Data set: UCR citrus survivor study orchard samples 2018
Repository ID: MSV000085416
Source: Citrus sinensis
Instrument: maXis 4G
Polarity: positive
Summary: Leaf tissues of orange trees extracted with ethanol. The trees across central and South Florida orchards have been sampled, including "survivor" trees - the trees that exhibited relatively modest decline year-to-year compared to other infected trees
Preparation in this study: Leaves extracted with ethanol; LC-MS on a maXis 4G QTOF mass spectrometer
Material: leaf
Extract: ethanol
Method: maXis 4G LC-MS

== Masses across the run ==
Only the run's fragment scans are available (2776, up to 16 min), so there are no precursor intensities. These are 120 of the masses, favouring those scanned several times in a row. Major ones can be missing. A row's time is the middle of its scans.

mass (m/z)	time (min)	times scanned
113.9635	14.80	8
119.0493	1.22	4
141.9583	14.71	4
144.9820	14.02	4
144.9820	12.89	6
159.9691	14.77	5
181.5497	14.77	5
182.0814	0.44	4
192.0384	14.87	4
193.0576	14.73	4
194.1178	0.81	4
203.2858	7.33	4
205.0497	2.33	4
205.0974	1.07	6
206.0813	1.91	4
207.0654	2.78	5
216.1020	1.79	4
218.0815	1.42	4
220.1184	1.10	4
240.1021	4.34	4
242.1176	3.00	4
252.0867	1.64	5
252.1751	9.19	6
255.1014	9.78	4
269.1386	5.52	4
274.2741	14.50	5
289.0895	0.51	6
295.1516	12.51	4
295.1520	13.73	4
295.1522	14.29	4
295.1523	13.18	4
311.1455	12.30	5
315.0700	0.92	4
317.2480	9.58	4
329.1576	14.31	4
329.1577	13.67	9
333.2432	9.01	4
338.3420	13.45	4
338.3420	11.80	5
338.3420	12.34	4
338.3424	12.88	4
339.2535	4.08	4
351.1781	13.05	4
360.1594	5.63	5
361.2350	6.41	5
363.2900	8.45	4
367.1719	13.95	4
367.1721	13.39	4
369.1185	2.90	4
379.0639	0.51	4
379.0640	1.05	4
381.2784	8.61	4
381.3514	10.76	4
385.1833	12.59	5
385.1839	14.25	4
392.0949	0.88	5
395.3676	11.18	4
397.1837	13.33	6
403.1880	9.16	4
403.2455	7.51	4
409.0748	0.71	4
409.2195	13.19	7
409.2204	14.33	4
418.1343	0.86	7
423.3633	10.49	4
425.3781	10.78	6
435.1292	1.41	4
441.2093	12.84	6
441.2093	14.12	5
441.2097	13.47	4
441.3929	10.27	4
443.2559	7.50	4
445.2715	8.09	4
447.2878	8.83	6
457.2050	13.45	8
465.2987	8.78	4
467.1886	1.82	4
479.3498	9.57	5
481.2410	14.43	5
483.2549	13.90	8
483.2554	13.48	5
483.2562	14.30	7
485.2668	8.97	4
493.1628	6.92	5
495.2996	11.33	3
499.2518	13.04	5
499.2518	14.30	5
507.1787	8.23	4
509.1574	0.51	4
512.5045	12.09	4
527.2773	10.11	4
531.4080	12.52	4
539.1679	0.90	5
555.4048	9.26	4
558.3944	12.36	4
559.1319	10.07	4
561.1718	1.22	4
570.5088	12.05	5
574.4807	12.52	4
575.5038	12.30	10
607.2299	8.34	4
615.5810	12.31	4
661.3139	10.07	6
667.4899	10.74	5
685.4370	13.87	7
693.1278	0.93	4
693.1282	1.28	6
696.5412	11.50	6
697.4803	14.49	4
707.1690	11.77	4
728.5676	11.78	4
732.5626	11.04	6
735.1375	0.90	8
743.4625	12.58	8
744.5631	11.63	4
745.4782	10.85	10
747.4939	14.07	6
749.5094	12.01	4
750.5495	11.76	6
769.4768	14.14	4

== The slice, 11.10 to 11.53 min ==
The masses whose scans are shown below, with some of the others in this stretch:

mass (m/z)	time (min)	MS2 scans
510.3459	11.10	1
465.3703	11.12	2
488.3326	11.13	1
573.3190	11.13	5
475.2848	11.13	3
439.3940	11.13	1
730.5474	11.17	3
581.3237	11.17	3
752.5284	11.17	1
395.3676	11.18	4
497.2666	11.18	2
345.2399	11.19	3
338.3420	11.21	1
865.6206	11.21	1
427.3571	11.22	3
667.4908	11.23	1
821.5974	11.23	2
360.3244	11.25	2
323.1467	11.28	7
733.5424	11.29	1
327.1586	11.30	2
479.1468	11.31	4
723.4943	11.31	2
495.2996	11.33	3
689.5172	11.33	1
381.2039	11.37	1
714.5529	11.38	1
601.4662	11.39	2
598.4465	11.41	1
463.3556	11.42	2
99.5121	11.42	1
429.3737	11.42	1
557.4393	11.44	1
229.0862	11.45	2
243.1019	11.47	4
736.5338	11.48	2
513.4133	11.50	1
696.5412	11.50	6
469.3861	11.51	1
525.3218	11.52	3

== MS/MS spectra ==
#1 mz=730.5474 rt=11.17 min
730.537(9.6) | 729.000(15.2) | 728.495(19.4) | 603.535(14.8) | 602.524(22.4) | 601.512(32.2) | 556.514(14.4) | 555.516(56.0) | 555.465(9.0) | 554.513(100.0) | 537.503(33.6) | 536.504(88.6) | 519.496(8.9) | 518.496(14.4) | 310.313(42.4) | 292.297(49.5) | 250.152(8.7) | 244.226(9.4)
Best ion formula, uncertain: C40H76NO10+. A better scan would help confirm this. Estimated probability 0.80.
Possible structures for C40H75NO10 [M+H]+ (probability):
- CCCCCCC=CCCCCCCCCCC(O)C(COC1OC(C(=O)O)C(O)C(O)C1O)NC(=O)C(O)CCCCCCCCCCCC: 0.27
- CCCCCC=CCCCCCCCCCC(O)C(COC1OC(C(=O)O)C(O)C(O)C1O)NC(=O)C(O)CCCCCCCCCCCCC: 0.03
- something else: 0.70
Fragment ions:
- 244.226 C14H30NO2+
- 536.504 C34H66NO3+ (C6H10O7 lost)
- 537.503 C38H65O+
- 554.513 C34H68NO4+ (C6H8O6 lost)
- 602.524 C39H70O4+•
- 603.535 C39H71O4+ (CH5NO6 lost)
- 730.537 C40H76NO10+ precursor

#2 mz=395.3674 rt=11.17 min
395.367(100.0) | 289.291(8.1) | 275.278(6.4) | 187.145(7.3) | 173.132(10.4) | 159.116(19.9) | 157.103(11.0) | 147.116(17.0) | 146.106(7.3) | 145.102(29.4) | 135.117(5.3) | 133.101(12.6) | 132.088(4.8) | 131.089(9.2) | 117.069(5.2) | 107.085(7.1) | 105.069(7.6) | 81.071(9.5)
The ion is C29H47+. A better scan would help confirm this.

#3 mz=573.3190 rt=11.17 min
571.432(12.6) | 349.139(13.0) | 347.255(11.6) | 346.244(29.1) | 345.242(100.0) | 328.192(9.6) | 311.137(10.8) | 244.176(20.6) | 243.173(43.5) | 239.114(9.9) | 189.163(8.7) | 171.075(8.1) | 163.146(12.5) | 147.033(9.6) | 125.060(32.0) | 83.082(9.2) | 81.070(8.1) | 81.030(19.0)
Low-mass fragments fit 171.075 C7H11N2O3+, 125.060 C7H9O2+, 81.070 C6H9+.

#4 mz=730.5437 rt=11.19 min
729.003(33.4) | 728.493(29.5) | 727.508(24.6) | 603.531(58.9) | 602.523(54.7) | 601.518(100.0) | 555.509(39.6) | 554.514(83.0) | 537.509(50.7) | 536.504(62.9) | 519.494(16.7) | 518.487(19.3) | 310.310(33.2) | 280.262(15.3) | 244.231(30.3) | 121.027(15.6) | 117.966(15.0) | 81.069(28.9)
Best ion formula, uncertain: C40H76NO10+. A better scan would help confirm this. Estimated probability 0.80.
Possible structures for C40H75NO10 [M+H]+ (probability):
- CCCCCCC=CCCCCCCCCCC(O)C(COC1OC(C(=O)O)C(O)C(O)C1O)NC(=O)C(O)CCCCCCCCCCCC: 0.27
- CCCCCC=CCCCCCCCCCC(O)C(COC1OC(C(=O)O)C(O)C(O)C1O)NC(=O)C(O)CCCCCCCCCCCCC: 0.03
- something else: 0.70
Fragment ions:
- 81.069 C6H9+
- 121.027 C7H5O2+
- 280.262 C18H34NO+
- 310.310 C20H40NO+
- 519.494 C38H63+
- 536.504 C34H66NO3+ (C6H10O7 lost)
- 554.514 C34H68NO4+ (C6H8O6 lost)
- 601.518 C39H69O4+
- 602.523 C39H70O4+•
- 603.531 C39H71O4+ (CH5NO6 lost)

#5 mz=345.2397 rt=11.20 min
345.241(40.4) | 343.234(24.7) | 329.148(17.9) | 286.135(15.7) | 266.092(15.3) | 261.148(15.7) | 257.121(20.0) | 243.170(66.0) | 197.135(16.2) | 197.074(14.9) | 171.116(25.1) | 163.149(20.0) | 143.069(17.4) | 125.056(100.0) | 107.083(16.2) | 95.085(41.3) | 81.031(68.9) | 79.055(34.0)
Best ion formula, uncertain: C20H34NaO3+.

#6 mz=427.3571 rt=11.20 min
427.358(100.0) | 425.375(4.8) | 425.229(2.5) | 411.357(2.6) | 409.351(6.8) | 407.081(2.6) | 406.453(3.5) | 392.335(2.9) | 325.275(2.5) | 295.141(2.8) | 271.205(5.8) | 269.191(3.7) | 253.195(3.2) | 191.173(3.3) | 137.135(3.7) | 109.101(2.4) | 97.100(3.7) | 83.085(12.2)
The ion is C29H47O2+.

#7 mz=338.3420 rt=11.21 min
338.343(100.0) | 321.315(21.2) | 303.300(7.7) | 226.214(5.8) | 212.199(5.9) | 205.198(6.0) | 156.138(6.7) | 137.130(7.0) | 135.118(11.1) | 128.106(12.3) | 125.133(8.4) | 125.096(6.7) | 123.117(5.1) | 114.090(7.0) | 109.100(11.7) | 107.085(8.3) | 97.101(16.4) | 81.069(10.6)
Tentatively the lipid FA 22:1 amide (C22H43NO, [M+H]+). Estimated probability 0.58.
Fragment ions:
- 97.101 C7H13+
- 107.085 C8H11+
- 109.100 C8H13+
- 114.090 C6H12NO+
- 123.117 C9H15+
- 125.096 C8H13O+
- 125.133 C9H17+
- 128.106 C7H14NO+
- 135.118 C10H15+
- 156.138 C9H18NO+ (C13H26 lost)
- 321.315 C22H41O+ (NH3 lost)
- 338.343 C22H44NO+ precursor

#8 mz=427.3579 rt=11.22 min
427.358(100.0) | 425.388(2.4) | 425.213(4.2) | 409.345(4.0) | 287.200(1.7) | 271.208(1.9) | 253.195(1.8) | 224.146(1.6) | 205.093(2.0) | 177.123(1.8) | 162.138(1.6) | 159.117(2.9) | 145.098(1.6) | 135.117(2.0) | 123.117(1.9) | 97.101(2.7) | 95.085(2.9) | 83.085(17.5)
The ion is C29H47O2+. Estimated probability 0.93. Likely class: Steroids and steroid derivatives.
Possible structures for C29H46O2 [M+H]+ (probability):
- CCC(C)=C(C)CCC(C)C1CCC2C3C(=O)C=C4CC(O)CCC4(C)C3CCC12C: 0.13
- 7-Oxostigmasterol, CCC(C=CC(C)C1CCC2C3C(=O)C=C4CC(O)CCC4(C)C3CCC12C)C(C)C: 0.12
- C=C(C)C(CC)CCC(C)C1CCC2C3C(=O)C=C4CC(O)CCC4(C)C3CCC12C: 0.08
- C=C(C)C(CC)CCC(C)C1CCC2C3CC=C4CCCC(=O)C4(C)C3C(O)CC12C: 0.06
- something else: 0.61
Fragment ions:
- 83.085 C6H11+
- 95.085 C7H11+
- 97.101 C7H13+
- 123.117 C9H15+
- 135.117 C10H15+
- 159.117 C12H15+
- 253.195 C19H25+ (C10H22O2 lost)
- 287.200 C19H27O2+ (C10H20 lost)
- 409.345 C29H45O+ (H2O lost)
- 427.358 C29H47O2+ precursor

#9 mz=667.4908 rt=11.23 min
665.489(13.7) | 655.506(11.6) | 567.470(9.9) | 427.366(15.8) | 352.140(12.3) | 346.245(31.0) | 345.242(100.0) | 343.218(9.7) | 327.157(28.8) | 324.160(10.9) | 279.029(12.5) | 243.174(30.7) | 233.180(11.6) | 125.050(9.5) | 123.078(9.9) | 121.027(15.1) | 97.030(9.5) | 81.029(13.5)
Best ion formula, uncertain: C40H68NaO6+. A better scan would help confirm this. Estimated probability 0.77.
Fragment ions:
- 121.027 C7H5O2+
- 123.078 C6H12NaO+
- 243.174 C17H23O+
- 327.157 C18H24NaO4+
- 345.242 C22H33O3+

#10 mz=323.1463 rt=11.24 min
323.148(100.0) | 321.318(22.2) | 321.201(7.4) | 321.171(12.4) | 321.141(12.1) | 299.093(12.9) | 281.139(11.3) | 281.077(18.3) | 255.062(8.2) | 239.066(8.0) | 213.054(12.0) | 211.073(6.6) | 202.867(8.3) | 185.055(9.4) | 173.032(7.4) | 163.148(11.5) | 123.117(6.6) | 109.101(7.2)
Low-mass fragments fit 163.148 C12H19+, 123.117 C9H15+, 109.101 C8H13+.

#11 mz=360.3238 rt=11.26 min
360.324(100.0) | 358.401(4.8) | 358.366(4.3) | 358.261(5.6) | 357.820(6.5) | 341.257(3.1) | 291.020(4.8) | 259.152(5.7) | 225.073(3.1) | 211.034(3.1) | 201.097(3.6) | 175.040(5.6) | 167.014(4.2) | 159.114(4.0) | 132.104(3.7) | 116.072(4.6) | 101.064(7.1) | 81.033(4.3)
Comes out with scan 7, and together they fit one molecule, C22H43NO, as [M+H]+ there and [M+Na]+ here. That would make the ion C22H43NNaO+.

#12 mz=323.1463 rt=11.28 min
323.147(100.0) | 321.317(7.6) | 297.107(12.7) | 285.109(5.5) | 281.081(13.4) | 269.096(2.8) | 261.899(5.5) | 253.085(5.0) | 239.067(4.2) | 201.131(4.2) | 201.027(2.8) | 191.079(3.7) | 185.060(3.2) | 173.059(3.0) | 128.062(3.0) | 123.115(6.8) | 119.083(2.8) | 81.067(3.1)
No confident match or formula.

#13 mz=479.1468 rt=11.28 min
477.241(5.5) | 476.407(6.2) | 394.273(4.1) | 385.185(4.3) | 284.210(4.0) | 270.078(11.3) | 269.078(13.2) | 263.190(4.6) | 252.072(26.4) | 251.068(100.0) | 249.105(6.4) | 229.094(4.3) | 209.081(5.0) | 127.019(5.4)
The ion is C28H24NaO6+. A better scan would help confirm this. Estimated probability 0.95.
Fragment ions:
- 209.081 C11H13O4+
- 251.068 C14H12NaO3+
- 269.078 C14H14NaO4+

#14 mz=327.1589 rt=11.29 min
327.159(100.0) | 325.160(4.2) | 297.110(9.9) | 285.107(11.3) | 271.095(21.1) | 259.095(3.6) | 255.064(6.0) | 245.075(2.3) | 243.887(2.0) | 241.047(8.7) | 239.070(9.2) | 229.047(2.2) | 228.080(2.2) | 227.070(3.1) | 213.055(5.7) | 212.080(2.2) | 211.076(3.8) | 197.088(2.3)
The ion is C20H23O4+. A better scan would help confirm this. Estimated probability 0.97.
Possible structures for C20H22O4 [M+H]+ (probability):
- Dentatin, C=CC(C)(C)c1c2c(c(OC)c3ccc(=O)oc13)C=CC(C)(C)O2: 0.22
- C=CCc1cc(OC)c(O)c(-c2cc(CC=C)c(O)c(OC)c2)c1: 0.06
- C=CCc1cc(O)c(O)c(-c2cc(CC=C)cc(OC)c2OC)c1: 0.06
- Dehydrodieugenol, C=CCc1cc(OC)c(O)c(-c2cc(CC=C)cc(OC)c2O)c1: 0.06
- something else: 0.60
Fragment ions:
- 211.076 C14H11O2+ (C6H12O2 lost)
- 213.055 C13H9O3+ (C7H14O lost)
- 227.070 C14H11O3+ (C6H12O lost)
- 239.070 C15H11O3+ (C5H12O lost)
- 255.064 C15H11O4+ (C5H12 lost)
- 259.095 C15H15O4+ (C5H8 lost)
- 271.095 C16H15O4+ (C4H8 lost)
- 327.159 C20H23O4+ precursor

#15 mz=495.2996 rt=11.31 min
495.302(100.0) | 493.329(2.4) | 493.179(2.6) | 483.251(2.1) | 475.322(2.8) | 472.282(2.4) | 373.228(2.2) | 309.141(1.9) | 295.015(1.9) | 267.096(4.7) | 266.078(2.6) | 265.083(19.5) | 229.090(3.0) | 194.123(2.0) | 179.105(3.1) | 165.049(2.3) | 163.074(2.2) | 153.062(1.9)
The ion is C29H45NaO3P+. Another ion of the same compound would help confirm this.

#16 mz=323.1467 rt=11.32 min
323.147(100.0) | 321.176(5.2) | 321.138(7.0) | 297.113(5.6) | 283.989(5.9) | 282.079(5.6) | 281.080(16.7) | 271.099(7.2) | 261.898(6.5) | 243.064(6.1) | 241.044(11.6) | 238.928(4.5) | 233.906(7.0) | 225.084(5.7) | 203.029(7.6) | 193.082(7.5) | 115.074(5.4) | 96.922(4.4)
Unassigned.

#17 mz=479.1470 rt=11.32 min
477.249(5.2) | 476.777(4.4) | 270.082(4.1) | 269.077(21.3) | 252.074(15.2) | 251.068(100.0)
Best ion formula, uncertain: C28H24NaO6+. A better scan would help confirm this. Estimated probability 0.87.
Fragment ions:
- 251.068 C14H12NaO3+
- 269.077 C14H14NaO4+

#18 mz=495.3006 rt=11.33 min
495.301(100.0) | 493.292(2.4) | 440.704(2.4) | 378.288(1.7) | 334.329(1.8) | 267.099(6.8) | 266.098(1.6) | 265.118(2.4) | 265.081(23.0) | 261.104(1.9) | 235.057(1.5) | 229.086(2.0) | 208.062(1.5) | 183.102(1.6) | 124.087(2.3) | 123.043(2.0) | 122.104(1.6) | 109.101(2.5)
The ion is C29H45NaO3P+. Another ion of the same compound would help confirm this.

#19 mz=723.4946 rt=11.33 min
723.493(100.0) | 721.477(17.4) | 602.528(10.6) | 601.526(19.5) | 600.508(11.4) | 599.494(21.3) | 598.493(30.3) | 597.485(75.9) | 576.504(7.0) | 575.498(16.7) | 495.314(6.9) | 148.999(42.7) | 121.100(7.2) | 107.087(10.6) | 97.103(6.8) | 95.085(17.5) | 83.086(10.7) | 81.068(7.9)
[M+Na]+ of C39H73O8P; a weak lead is 1-palmitoyl-2-linoleoyl-glycero-3-phosphoethanol, CCCCCC=CCC=CCCCCCCCC(=O)OC(COC(=O)CCCCCCCCCCCCCCC)COP(=O)(O)OCC or something close to it. Estimated probability 0.58.
Possible structures for C39H73O8P [M+Na]+ (probability):
- 1-palmitoyl-2-linoleoyl-glycero-3-phosphoethanol, CCCCCC=CCC=CCCCCCCCC(=O)OC(COC(=O)CCCCCCCCCCCCCCC)COP(=O)(O)OCC: 0.08
- CCCCCC=CCC=CCCCCCCCC(=O)OC(COC(=O)C(C)CCCCCCCCCCCCC)COP(=O)(O)OCC: 0.06
- CCCC=CCC=CCCCCCCCC(=O)OC(COC(=O)CCCCCCCCCCCCCCCCC)COP(=O)(O)OCC: 0.04
- something else: 0.82
Fragment ions:
- 83.086 C6H11+
- 95.085 C7H11+
- 575.498 C35H68NaO4+ (C4H5O4P lost)
- 598.493 C37H67NaO4+•
- 723.493 C39H73NaO8P+ precursor

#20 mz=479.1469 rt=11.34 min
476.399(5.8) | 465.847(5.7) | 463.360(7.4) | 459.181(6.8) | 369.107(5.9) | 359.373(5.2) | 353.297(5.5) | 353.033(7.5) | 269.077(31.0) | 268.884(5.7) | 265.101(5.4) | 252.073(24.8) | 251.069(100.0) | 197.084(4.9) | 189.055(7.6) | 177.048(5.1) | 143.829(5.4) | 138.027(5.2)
The ion is C28H24NaO6+. A better scan would help confirm this. Estimated probability 0.96.
Fragment ions:
- 189.055 C11H9O3+
- 251.069 C16H11O3+
- 265.101 C21H13+
- 269.077 C14H14NaO4+

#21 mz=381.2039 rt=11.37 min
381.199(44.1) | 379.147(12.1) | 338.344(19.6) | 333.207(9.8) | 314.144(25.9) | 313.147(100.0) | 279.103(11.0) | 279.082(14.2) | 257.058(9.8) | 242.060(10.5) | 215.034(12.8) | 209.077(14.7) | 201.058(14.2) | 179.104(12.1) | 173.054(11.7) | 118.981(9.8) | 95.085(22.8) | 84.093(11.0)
Best ion formula, uncertain: C22H30NaO4+. Some main peaks are unassigned, so the spectrum may be mixed.

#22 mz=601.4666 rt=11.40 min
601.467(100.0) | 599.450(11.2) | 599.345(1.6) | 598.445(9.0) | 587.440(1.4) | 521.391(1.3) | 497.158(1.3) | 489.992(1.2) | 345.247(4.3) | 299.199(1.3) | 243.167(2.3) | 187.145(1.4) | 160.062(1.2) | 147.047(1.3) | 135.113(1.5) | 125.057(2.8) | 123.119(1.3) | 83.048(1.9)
Best ion formula, uncertain: C34H65O8+.

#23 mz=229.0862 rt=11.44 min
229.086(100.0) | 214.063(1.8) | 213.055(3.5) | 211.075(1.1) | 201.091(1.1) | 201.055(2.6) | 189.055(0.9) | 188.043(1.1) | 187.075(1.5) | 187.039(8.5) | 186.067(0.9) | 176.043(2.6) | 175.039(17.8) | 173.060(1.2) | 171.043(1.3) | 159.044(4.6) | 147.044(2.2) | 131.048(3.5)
The ion is C14H13O3+. Estimated probability 1.00. Likely class: Coumarins and derivatives.
Fragment ions:
- 131.048 C9H7O+ (C5H6O2 lost)
- 147.044 C9H7O2+ (C5H6O lost)
- 159.044 C10H7O2+ (C4H6O lost)
- 173.060 C11H9O2+ (C3H4O lost)
- 175.039 C10H7O3+ (C4H6 lost)
- 187.039 C11H7O3+ (C3H6 lost)
- 187.075 C12H11O2+ (C2H2O lost)
- 189.055 C11H9O3+ (C3H4 lost)
- 201.055 C12H9O3+ (C2H4 lost)
- 201.091 C13H13O2+ (CO lost)
- 211.075 C14H11O2+ (H2O lost)
- 213.055 C13H9O3+ (CH4 lost)
- 229.086 C14H13O3+ precursor

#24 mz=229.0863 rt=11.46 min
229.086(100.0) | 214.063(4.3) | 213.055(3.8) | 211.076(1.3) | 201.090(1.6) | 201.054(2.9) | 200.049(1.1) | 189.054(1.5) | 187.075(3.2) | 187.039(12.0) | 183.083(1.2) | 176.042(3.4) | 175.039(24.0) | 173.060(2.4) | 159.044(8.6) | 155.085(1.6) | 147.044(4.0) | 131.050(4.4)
The ion is C14H13O3+. Estimated probability 1.00. Likely class: Coumarins and derivatives.
Fragment ions:
- 131.050 C9H7O+ (C5H6O2 lost)
- 147.044 C9H7O2+ (C5H6O lost)
- 155.085 C12H11+ (C2H2O3 lost)
- 159.044 C10H7O2+ (C4H6O lost)
- 173.060 C11H9O2+ (C3H4O lost)
- 175.039 C10H7O3+ (C4H6 lost)
- 187.039 C11H7O3+ (C3H6 lost)
- 187.075 C12H11O2+ (C2H2O lost)
- 189.054 C11H9O3+ (C3H4 lost)
- 201.054 C12H9O3+ (C2H4 lost)
- 201.090 C13H13O2+ (CO lost)
- 211.076 C14H11O2+ (H2O lost)
- 213.055 C13H9O3+ (CH4 lost)
- 214.063 C13H10O3+•
- 229.086 C14H13O3+ precursor

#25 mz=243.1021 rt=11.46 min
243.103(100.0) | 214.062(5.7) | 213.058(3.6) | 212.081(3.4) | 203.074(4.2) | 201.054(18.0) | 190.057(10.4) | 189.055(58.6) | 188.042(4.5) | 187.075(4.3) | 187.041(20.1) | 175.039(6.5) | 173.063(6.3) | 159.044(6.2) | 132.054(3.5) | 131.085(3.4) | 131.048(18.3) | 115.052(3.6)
Precursor loses C3H6 to 201.054, C5H8 to 175.039. Low-mass fragments fit 131.085 C10H11+.

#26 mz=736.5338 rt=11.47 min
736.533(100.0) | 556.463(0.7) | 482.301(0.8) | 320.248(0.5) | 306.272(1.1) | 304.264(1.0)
Best ion formula, uncertain: C40H75NNaO9+. A better scan would help confirm this. Estimated probability 0.71.
Fragment ions:
- 304.264 C20H34NO+
- 736.533 C40H75NNaO9+ precursor

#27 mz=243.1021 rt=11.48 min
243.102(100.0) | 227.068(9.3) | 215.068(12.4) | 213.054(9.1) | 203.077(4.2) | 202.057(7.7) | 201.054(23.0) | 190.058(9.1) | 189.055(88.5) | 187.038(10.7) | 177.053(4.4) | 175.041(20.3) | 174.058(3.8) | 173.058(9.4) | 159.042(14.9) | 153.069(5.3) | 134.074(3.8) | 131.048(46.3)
The ion is C15H15O3+. A better scan would help confirm this.

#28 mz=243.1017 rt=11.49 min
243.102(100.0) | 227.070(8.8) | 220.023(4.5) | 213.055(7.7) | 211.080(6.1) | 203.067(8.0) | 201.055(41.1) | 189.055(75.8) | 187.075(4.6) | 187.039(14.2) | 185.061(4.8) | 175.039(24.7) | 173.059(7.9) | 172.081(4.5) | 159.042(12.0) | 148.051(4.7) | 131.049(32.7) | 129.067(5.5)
The ion is C15H15O3+. Estimated probability 1.00. Likely class: Coumarins and derivatives.
Fragment ions:
- 131.049 C9H7O+ (C6H8O2 lost)
- 173.059 C11H9O2+ (C4H6O lost)
- 175.039 C10H7O3+ (C5H8 lost)
- 187.039 C11H7O3+ (C4H8 lost)
- 187.075 C12H11O2+ (C3H4O lost)
- 189.055 C11H9O3+ (C4H6 lost)
- 201.055 C12H9O3+ (C3H6 lost)
- 213.055 C13H9O3+ (C2H6 lost)
- 227.070 C14H11O3+ (CH4 lost)
- 243.102 C15H15O3+ precursor

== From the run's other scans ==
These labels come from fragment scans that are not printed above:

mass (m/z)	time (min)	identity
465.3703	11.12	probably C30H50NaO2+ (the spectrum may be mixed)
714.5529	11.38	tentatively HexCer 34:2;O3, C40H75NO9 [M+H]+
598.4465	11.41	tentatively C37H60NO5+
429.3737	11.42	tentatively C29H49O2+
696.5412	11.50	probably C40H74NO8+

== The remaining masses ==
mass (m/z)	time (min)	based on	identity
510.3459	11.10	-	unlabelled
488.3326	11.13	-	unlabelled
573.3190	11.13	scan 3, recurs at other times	unlabelled (perhaps background, or a peak's tail)
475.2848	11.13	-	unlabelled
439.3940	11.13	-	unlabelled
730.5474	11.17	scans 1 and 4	tentatively C40H76NO10+
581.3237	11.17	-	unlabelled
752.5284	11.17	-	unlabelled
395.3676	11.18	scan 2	probably C29H47+
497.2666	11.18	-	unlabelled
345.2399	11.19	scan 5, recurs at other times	tentatively C20H34NaO3+ (perhaps background, or a peak's tail)
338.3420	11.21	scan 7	tentatively FA 22:1 amide, C22H43NO [M+H]+, usually a lab contaminant
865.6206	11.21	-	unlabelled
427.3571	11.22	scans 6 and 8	probably C29H47O2+
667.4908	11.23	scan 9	tentatively C40H68NaO6+
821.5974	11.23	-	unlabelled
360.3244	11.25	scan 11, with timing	probably [M+Na]+ of the molecule that gives 338.3420 (tentatively FA 22:1 amide), usually a lab contaminant
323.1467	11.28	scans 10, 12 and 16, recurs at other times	unlabelled (perhaps background, or a peak's tail)
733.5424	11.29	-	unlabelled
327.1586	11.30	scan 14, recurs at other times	probably C20H23O4+ (perhaps background, or a peak's tail)
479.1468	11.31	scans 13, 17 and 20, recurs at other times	probably C28H24NaO6+ (perhaps background, or a peak's tail)
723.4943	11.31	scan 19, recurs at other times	tentatively 1-palmitoyl-2-linoleoyl-glycero-3-phosphoethanol or an isomer, C39H73O8P [M+Na]+ (perhaps background, or a peak's tail)
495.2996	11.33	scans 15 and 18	probably C29H45NaO3P+
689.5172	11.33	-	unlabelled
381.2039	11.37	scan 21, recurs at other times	tentatively C22H30NaO4+ (the spectrum may be mixed) (perhaps background, or a peak's tail)
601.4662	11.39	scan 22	tentatively C34H65O8+, in a PEG-type series, so probably a contaminant
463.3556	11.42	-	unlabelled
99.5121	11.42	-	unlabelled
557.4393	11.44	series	likely a PEG-type polymer or detergent, in a series with steps of C2H4O
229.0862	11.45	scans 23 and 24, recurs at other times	C14H13O3+ (perhaps background, or a peak's tail)
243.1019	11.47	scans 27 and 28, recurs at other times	probably C15H15O3+ (perhaps background, or a peak's tail)
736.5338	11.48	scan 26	tentatively C40H75NNaO9+
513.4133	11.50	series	likely a PEG-type polymer or detergent, in a series with steps of C2H4O
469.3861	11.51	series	likely a PEG-type polymer or detergent, in a series with steps of C2H4O
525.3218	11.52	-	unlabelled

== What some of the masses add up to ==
- At 11.21 min, 2 masses probably come from one molecule, tentatively FA 22:1 amide (C22H43NO), usually a lab contaminant: 338.3420 [M+H]+ and 360.3244 [M+Na]+.